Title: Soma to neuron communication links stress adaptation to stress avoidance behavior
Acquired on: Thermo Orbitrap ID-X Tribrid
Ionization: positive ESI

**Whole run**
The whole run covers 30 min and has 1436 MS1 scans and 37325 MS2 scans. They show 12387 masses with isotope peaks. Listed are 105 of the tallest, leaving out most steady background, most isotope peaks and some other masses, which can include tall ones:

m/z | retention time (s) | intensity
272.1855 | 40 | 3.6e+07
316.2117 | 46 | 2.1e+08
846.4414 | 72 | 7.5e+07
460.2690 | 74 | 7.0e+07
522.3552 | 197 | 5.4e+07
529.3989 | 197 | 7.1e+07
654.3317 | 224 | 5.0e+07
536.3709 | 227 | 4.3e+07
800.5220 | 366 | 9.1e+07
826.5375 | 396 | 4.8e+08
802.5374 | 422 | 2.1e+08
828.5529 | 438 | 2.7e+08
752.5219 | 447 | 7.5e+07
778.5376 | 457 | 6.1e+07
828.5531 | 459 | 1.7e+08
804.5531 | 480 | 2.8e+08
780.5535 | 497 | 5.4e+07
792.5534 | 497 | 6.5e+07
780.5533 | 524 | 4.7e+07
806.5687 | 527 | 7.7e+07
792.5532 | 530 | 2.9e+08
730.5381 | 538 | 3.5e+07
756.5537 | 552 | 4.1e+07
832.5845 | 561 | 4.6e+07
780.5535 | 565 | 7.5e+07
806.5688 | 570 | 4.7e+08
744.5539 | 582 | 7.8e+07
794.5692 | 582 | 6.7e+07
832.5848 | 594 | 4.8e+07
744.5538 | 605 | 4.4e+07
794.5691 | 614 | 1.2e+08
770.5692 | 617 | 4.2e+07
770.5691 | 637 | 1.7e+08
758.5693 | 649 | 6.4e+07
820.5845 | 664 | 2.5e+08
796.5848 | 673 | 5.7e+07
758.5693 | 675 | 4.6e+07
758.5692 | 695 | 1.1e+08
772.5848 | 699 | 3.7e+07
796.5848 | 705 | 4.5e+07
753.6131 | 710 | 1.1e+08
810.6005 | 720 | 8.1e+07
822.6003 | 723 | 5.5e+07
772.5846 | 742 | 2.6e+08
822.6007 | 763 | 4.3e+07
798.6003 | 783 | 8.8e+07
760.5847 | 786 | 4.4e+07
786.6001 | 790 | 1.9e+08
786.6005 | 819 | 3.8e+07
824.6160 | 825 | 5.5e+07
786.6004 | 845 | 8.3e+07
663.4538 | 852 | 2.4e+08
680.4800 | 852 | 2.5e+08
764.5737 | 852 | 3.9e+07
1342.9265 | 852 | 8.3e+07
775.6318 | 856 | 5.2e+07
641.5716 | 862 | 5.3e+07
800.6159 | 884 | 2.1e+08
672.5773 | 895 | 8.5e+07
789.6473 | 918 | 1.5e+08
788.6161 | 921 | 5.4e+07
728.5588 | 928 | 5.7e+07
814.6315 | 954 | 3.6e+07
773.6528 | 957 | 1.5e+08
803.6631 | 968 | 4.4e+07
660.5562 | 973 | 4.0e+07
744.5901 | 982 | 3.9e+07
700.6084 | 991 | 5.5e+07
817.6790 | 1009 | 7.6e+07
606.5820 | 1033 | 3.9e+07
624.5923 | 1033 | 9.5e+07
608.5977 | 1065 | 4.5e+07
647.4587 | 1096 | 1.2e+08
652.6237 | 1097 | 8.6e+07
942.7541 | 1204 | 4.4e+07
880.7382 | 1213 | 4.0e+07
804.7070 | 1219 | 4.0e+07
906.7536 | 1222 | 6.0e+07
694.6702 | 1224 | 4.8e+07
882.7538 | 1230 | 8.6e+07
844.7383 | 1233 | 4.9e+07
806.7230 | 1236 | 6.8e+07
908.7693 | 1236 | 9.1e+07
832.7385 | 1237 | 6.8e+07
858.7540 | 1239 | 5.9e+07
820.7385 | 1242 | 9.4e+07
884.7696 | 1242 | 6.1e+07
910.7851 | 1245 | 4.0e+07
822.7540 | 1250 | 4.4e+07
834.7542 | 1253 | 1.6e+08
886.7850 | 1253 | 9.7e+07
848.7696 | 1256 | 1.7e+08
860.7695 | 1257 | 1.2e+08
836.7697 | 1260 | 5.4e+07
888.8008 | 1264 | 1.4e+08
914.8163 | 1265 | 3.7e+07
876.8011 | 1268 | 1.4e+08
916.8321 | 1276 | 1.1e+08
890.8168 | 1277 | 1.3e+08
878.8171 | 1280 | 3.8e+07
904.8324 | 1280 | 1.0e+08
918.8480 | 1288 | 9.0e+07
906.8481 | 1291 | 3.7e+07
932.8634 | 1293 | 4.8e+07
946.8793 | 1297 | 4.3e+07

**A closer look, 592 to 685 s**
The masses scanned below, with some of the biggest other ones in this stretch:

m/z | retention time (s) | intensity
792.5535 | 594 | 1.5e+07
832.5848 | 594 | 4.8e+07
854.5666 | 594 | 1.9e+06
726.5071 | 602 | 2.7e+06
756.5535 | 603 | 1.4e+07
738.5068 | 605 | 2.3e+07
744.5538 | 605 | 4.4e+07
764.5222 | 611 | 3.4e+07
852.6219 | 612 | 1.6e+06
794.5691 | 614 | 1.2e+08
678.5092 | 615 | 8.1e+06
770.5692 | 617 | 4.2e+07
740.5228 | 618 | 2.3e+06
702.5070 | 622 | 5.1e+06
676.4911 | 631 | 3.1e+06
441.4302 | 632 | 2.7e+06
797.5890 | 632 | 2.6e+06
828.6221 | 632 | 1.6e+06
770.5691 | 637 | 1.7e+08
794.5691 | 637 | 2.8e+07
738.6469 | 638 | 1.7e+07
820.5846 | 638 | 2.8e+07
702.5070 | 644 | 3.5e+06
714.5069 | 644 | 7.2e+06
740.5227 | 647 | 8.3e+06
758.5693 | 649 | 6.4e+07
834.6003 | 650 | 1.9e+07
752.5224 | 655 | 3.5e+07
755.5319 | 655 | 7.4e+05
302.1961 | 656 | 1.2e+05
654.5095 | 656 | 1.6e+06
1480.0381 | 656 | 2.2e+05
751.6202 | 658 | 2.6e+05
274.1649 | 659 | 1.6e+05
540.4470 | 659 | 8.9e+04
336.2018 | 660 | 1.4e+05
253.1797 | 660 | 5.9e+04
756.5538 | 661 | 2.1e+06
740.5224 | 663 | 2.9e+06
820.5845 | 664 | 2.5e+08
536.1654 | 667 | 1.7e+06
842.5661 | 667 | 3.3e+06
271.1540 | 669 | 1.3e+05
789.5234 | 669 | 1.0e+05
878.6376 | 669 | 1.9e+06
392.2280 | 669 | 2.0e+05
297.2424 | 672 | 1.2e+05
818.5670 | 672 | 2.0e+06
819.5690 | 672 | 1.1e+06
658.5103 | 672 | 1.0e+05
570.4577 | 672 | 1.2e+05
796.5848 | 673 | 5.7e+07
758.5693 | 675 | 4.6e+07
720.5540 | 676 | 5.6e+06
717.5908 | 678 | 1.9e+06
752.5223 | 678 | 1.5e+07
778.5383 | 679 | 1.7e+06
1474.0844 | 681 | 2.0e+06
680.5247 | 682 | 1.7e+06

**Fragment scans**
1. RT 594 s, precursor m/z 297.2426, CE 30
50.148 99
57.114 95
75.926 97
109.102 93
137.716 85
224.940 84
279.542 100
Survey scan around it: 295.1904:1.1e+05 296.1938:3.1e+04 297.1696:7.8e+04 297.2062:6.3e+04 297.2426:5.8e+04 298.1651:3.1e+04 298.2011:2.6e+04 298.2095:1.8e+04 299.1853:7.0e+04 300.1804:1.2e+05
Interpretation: Tentative composition C18H33O3+. A better scan would help confirm this. Some main peaks are unassigned, so the spectrum may be mixed. The spectrum may be mixed.

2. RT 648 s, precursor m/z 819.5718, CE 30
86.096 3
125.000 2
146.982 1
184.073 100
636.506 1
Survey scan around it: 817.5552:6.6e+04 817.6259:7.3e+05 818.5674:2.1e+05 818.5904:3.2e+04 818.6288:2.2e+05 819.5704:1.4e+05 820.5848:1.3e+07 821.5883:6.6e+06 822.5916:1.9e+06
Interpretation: Tentative composition C45H82NNaO8P+. What was isolated is the M+1 isotope of that ion. (p = 0.77)

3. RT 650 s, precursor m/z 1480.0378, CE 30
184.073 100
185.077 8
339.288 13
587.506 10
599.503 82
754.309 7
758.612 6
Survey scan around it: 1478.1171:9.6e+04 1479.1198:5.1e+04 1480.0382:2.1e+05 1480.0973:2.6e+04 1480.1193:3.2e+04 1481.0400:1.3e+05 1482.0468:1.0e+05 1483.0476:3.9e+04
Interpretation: Likely the lipid PE 36:4 (C41H74NO8P, [2M+H]+). This ion alone may not settle the call. (p = 0.78).
Peak formulas, by exact mass: 339.288 C21H39O3+; 184.073 C5H15NO4P+

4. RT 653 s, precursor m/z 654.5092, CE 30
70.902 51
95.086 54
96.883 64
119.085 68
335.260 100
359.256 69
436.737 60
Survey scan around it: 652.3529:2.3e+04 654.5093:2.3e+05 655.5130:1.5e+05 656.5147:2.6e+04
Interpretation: Tentative composition C41H68NO5+.

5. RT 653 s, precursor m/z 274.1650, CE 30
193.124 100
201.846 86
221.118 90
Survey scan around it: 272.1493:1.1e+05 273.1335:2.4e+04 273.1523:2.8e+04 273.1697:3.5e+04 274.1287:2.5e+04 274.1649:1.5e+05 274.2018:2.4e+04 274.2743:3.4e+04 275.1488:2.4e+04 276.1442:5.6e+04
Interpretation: The ion is C13H24NO5+. A better scan would help confirm this.

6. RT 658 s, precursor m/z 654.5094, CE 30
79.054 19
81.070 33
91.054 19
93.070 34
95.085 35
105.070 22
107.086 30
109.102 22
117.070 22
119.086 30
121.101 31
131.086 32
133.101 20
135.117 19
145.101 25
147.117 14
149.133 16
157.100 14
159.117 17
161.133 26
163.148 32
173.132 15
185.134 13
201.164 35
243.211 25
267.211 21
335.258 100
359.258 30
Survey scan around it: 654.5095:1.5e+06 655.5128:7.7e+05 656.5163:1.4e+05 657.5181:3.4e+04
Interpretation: Tentative composition C41H68NO5+.
Peak formulas, by exact mass: 359.258 C23H35O3+; 335.258 C21H35O3+; 267.211 C20H27+; 243.211 C18H27+; 201.164 C15H21+; 173.132 C13H17+; 163.148 C12H19+; 161.133 C12H17+; 159.117 C12H15+; 157.100 C12H13+; 149.133 C11H17+; 147.117 C11H15+; 145.101 C11H13+; 135.117 C10H15+; 133.101 C10H13+; 131.086 C10H11+; 121.101 C9H13+; 119.086 C9H11+; 117.070 C9H9+; 109.102 C8H13+; 107.086 C8H11+; 105.070 C8H9+; 95.085 C7H11+; 93.070 C7H9+; 91.054 C7H7+; 81.070 C6H9+; 79.054 C6H7+

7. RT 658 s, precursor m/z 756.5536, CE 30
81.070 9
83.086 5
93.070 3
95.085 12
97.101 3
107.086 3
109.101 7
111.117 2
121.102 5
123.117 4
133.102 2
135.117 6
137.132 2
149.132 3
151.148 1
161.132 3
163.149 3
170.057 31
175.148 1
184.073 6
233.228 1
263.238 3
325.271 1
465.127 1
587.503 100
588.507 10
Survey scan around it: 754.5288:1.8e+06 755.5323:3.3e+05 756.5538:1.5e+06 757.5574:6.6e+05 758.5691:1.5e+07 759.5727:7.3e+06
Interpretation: Likely formula C42H78NO8P ([M+H]+, ion C42H79NO8P+). (p = 0.99). Likely class: Glycerophospholipids.
Structure candidates for C42H78NO8P [M+H]+, most likely first: PE-NMe2(15:0/20:3(5Z,8Z,11Z)), CCCCCCCCC=CCC=CCC=CCCCC(=O)OC(COC(=O)CCCCCCCCCCCCCC)COP(=O)(O)OCCN(C)C: 10%; PE-NMe2(20:3(5Z,8Z,11Z)/15:0), CCCCCCCCC=CCC=CCC=CCCCC(=O)OCC(COP(=O)(O)OCCN(C)C)OC(=O)CCCCCCCCCCCCCC: 6%; CCCCCC=CCC=CCCCCCCCC(=O)OCC(COP(=O)(O)OCCN(C)C)OC(=O)CCCCCCCC=CCCCCCCC (in silico): 3%; none of these: 81%
Peak formulas, by exact mass: 587.503 C38H67O4+; 184.073 C5H15NO4P+; 170.057 C4H13NO4P+; 135.117 C10H15+; 123.117 C9H15+; 121.102 C9H13+; 109.101 C8H13+; 95.085 C7H11+; 83.086 C6H11+; 81.070 C6H9+

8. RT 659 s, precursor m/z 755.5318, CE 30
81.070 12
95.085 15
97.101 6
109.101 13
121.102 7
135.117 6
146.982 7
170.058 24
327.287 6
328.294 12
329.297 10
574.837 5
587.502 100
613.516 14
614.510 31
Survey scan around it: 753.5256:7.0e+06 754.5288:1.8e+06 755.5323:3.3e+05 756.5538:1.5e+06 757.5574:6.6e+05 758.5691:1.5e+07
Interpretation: Tentatively the lipid PE 36:5 (C41H72NO8P, [M+NH4]+). A better scan would help confirm this. (p = 0.66).
Peak formulas, by exact mass: 587.502 C38H67O4+; 170.058 C4H13NO4P+; 135.117 C10H15+; 121.102 C9H13+; 109.101 C8H13+; 97.101 C7H13+; 95.085 C7H11+; 81.070 C6H9+

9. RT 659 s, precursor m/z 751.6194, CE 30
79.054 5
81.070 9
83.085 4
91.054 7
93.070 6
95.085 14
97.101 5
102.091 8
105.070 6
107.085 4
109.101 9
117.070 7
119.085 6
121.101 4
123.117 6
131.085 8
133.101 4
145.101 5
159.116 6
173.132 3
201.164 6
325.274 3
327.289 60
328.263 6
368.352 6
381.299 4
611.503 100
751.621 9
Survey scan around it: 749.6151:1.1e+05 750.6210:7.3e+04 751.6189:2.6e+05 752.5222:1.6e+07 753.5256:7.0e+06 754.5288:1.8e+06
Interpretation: By mass alone: 159.116 C12H15+, 131.085 C10H11+, 123.117 C9H15+, 119.085 C9H11+, 117.070 C9H9+, 109.101 C8H13+, 105.070 C8H9+, 102.091 C5H12NO+, 97.101 C7H13+, 95.085 C7H11+, 93.070 C7H9+, 91.054 C7H7+, 81.070 C6H9+, 79.054 C6H7+. No formula scored well. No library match.

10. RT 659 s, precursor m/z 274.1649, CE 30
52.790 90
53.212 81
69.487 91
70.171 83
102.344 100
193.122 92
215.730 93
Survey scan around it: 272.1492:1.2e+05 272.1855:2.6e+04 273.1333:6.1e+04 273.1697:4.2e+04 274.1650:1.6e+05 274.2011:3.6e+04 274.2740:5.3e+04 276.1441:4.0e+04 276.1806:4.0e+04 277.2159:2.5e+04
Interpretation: Tentative composition C13H24NO5+. A better scan would help confirm this. Some main peaks are unassigned, so the spectrum may be mixed.

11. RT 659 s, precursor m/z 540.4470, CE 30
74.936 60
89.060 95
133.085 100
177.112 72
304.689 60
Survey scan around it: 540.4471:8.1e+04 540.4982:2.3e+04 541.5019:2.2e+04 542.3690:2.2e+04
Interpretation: Likely formula C28H58O8 ([M+NH4]+, ion C28H62NO8+). (p = 0.72).
Structure candidates for C28H58O8 [M+NH4]+, most likely first: CCCCCCCCCCCCCCOCCOCCOCCOCCOCCOCCOCCO: 26%; CCCCCCCCOCCOCCOCCOCCOCCOCCOCCOCCCCCC: 5%; CCCCCCCOCCOCCOCCOCCOCCOCCOCCOCCCCCCC: 4%; none of these: 65%

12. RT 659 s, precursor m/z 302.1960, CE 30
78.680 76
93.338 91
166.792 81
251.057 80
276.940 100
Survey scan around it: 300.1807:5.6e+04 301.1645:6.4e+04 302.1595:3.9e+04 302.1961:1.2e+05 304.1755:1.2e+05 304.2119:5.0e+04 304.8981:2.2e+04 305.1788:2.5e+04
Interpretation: Tentative composition C15H28NO5+. A better scan would help confirm this. Some main peaks are unassigned, so the spectrum may be mixed.

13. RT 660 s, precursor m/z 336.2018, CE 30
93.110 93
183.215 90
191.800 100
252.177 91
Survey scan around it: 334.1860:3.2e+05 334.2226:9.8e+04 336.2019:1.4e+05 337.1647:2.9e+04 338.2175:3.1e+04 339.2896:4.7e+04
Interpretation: Tentative composition C15H30NO7+. This ion alone may not settle the call. Some main peaks are unassigned, so the spectrum may be mixed.

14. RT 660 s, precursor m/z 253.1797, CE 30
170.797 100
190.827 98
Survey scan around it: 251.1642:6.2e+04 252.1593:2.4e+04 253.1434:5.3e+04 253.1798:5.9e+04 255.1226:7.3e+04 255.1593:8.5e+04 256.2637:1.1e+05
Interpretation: The ion is C15H25O3+. A better scan would help confirm this. Some main peaks are unassigned, so the spectrum may be mixed.

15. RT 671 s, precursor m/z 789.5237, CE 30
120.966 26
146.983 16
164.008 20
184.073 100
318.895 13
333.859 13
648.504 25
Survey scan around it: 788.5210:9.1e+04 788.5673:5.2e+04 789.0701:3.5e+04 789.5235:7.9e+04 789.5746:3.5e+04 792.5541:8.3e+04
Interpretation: Tentative composition C43H76NNaO8P+. What was isolated is the M+1 isotope of that ion. (p = 0.82)

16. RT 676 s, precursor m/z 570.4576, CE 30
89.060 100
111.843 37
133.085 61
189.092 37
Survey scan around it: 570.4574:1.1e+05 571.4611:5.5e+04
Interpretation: Likely formula C29H60O9 ([M+NH4]+, ion C29H64NO9+). (p = 0.86). Likely class: Organooxygen compounds. A better scan would help confirm this.
Structure candidates for C29H60O9 [M+NH4]+, most likely first: CCCCCCCCCCCCCOCCOCCOCCOCCOCCOCCOCCOCCO: 29%; CC(C)CCCCCCCCCCOCCOCCOCCOCCOCCOCCOCCOCCO: 4%; CCCCCCCCCCCCOCC(C)OCCOCCOCCOCCOCCOCCOCCO: 3%; none of these: 64%
Peak formulas, by exact mass: 133.085 C6H13O3+; 89.060 C4H9O2+

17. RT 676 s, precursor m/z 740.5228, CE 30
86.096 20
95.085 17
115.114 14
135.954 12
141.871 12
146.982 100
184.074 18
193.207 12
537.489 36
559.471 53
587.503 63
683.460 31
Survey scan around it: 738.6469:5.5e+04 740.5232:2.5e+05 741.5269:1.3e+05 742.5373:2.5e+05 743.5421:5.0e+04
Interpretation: Tentative composition C41H75NO8P+. (p = 0.82). Likely class: Glycerophospholipids. A better scan would help confirm this.
Peak formulas, by exact mass: 587.503 C38H67O4+; 559.471 C36H63O4+; 537.489 C37H63NO+•; 184.074 C5H15NO4P+; 95.085 C7H11+; 86.096 C5H12N+

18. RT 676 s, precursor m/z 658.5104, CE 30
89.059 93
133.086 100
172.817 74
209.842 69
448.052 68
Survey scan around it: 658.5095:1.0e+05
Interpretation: Tentative composition C33H72NO11+. Some main peaks are unassigned, so the spectrum may be mixed.

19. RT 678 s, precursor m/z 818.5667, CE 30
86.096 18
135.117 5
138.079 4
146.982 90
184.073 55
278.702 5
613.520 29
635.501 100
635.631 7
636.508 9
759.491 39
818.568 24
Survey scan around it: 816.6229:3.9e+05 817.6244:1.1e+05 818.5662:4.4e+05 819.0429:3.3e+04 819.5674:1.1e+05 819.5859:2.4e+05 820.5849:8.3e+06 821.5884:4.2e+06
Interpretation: Tentative composition C45H82NNaO8P+. (p = 0.61).
Peak formulas, by exact mass: 818.568 precursor; 759.491 C42H73NaO8P+ (loss of C3H9N); 636.508 C36H72NNaO4P+; 146.982 C2H5NaO4P+; 135.117 C10H15+; 86.096 C5H12N+

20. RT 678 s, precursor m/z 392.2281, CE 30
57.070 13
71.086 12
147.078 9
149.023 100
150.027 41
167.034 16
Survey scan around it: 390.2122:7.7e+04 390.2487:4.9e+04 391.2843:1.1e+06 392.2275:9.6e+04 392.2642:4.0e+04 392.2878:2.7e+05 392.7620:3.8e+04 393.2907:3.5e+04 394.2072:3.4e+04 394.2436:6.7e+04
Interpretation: Tentative composition C18H34NO8+. This ion alone may not settle the call. (p = 0.57) The spectrum may be mixed.
Peak formulas, by exact mass: 167.034 C8H7O4+; 149.023 C8H5O3+; 71.086 C5H11+; 57.070 C4H9+

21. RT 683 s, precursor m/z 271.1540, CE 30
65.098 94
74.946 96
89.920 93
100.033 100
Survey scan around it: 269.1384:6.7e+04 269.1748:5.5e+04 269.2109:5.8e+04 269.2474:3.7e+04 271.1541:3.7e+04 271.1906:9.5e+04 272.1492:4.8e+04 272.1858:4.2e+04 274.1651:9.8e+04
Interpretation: Tentative composition C14H23O5+. This ion alone may not settle the call. Some main peaks are unassigned, so the spectrum may be mixed. The spectrum may be mixed.

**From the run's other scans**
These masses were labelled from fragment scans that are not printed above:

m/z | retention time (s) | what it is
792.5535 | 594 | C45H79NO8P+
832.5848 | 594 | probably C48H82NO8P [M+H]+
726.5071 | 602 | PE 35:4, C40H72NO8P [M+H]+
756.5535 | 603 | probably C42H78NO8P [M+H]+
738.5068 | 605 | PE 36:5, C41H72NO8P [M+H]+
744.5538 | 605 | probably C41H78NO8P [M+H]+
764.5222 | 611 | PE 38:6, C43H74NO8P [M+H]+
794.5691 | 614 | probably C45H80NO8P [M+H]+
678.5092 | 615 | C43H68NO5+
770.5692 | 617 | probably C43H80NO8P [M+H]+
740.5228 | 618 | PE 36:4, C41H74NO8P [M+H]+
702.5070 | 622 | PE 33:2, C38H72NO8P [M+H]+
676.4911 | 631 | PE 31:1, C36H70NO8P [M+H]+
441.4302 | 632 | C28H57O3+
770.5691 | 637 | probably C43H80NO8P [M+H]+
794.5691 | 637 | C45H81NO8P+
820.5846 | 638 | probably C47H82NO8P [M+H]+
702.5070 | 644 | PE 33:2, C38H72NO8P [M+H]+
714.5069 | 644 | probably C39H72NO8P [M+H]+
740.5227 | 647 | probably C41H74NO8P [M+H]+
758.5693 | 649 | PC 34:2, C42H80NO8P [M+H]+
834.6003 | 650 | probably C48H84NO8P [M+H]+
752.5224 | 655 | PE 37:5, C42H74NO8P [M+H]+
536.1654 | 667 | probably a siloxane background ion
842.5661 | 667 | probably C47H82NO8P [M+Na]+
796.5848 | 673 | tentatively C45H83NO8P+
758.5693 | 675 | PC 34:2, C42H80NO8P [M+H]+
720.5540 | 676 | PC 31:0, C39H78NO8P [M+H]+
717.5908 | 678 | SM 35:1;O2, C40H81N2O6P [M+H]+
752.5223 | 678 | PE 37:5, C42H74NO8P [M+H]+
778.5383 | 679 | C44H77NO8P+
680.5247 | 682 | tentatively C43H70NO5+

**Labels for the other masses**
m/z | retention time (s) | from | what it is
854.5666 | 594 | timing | probably [M+Na]+ of the molecule that gives 832.5848 (C48H82NO8P)
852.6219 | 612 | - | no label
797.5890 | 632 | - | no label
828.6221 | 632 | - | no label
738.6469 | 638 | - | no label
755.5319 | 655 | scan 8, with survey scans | probably an isotope peak of 752.5224, and not the ion that its scan alone suggests
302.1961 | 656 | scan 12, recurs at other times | tentatively C15H28NO5+ (the spectrum may be mixed) (perhaps background, or a peak's tail)
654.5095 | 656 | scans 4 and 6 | tentatively C41H68NO5+
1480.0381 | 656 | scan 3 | likely PE 36:4, C41H74NO8P [2M+H]+
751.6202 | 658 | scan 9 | no label
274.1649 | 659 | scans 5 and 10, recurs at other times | probably C13H24NO5+ (perhaps background, or a peak's tail)
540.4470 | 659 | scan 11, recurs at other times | probably C28H58O8 [M+NH4]+ (perhaps background, or a peak's tail)
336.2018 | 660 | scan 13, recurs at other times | tentatively C15H30NO7+ (the spectrum may be mixed) (perhaps background, or a peak's tail)
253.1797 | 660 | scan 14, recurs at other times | probably C15H25O3+ (the spectrum may be mixed) (perhaps background, or a peak's tail)
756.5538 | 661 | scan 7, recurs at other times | probably C42H78NO8P [M+H]+ (perhaps background, or a peak's tail)
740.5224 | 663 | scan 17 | tentatively C41H75NO8P+
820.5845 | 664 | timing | probably [M+H]+ of the molecule that gives 842.5661 (C47H82NO8P)
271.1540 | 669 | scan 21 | tentatively C14H23O5+ (the spectrum may be mixed)
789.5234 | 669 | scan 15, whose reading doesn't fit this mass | no label
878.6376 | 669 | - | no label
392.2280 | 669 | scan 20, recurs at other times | tentatively C18H34NO8+ (the spectrum may be mixed) (perhaps background, or a peak's tail)
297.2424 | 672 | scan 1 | tentatively C18H33O3+ (the spectrum may be mixed)
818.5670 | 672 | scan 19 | tentatively C45H82NNaO8P+
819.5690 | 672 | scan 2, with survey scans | probably an isotope peak of 818.5670
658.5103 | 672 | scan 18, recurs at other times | tentatively C33H72NO11+ (the spectrum may be mixed) (perhaps background, or a peak's tail)
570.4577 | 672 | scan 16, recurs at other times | probably C29H60O9 [M+NH4]+ (perhaps background, or a peak's tail)
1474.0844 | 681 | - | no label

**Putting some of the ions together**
- At 594 s, 2 masses probably come from one molecule, C48H82NO8P: 832.5848 [M+H]+ and 854.5666 [M+Na]+.
- At 667 s, 2 masses probably come from one molecule, C47H82NO8P: 842.5661 [M+Na]+ and 820.5845 [M+H]+.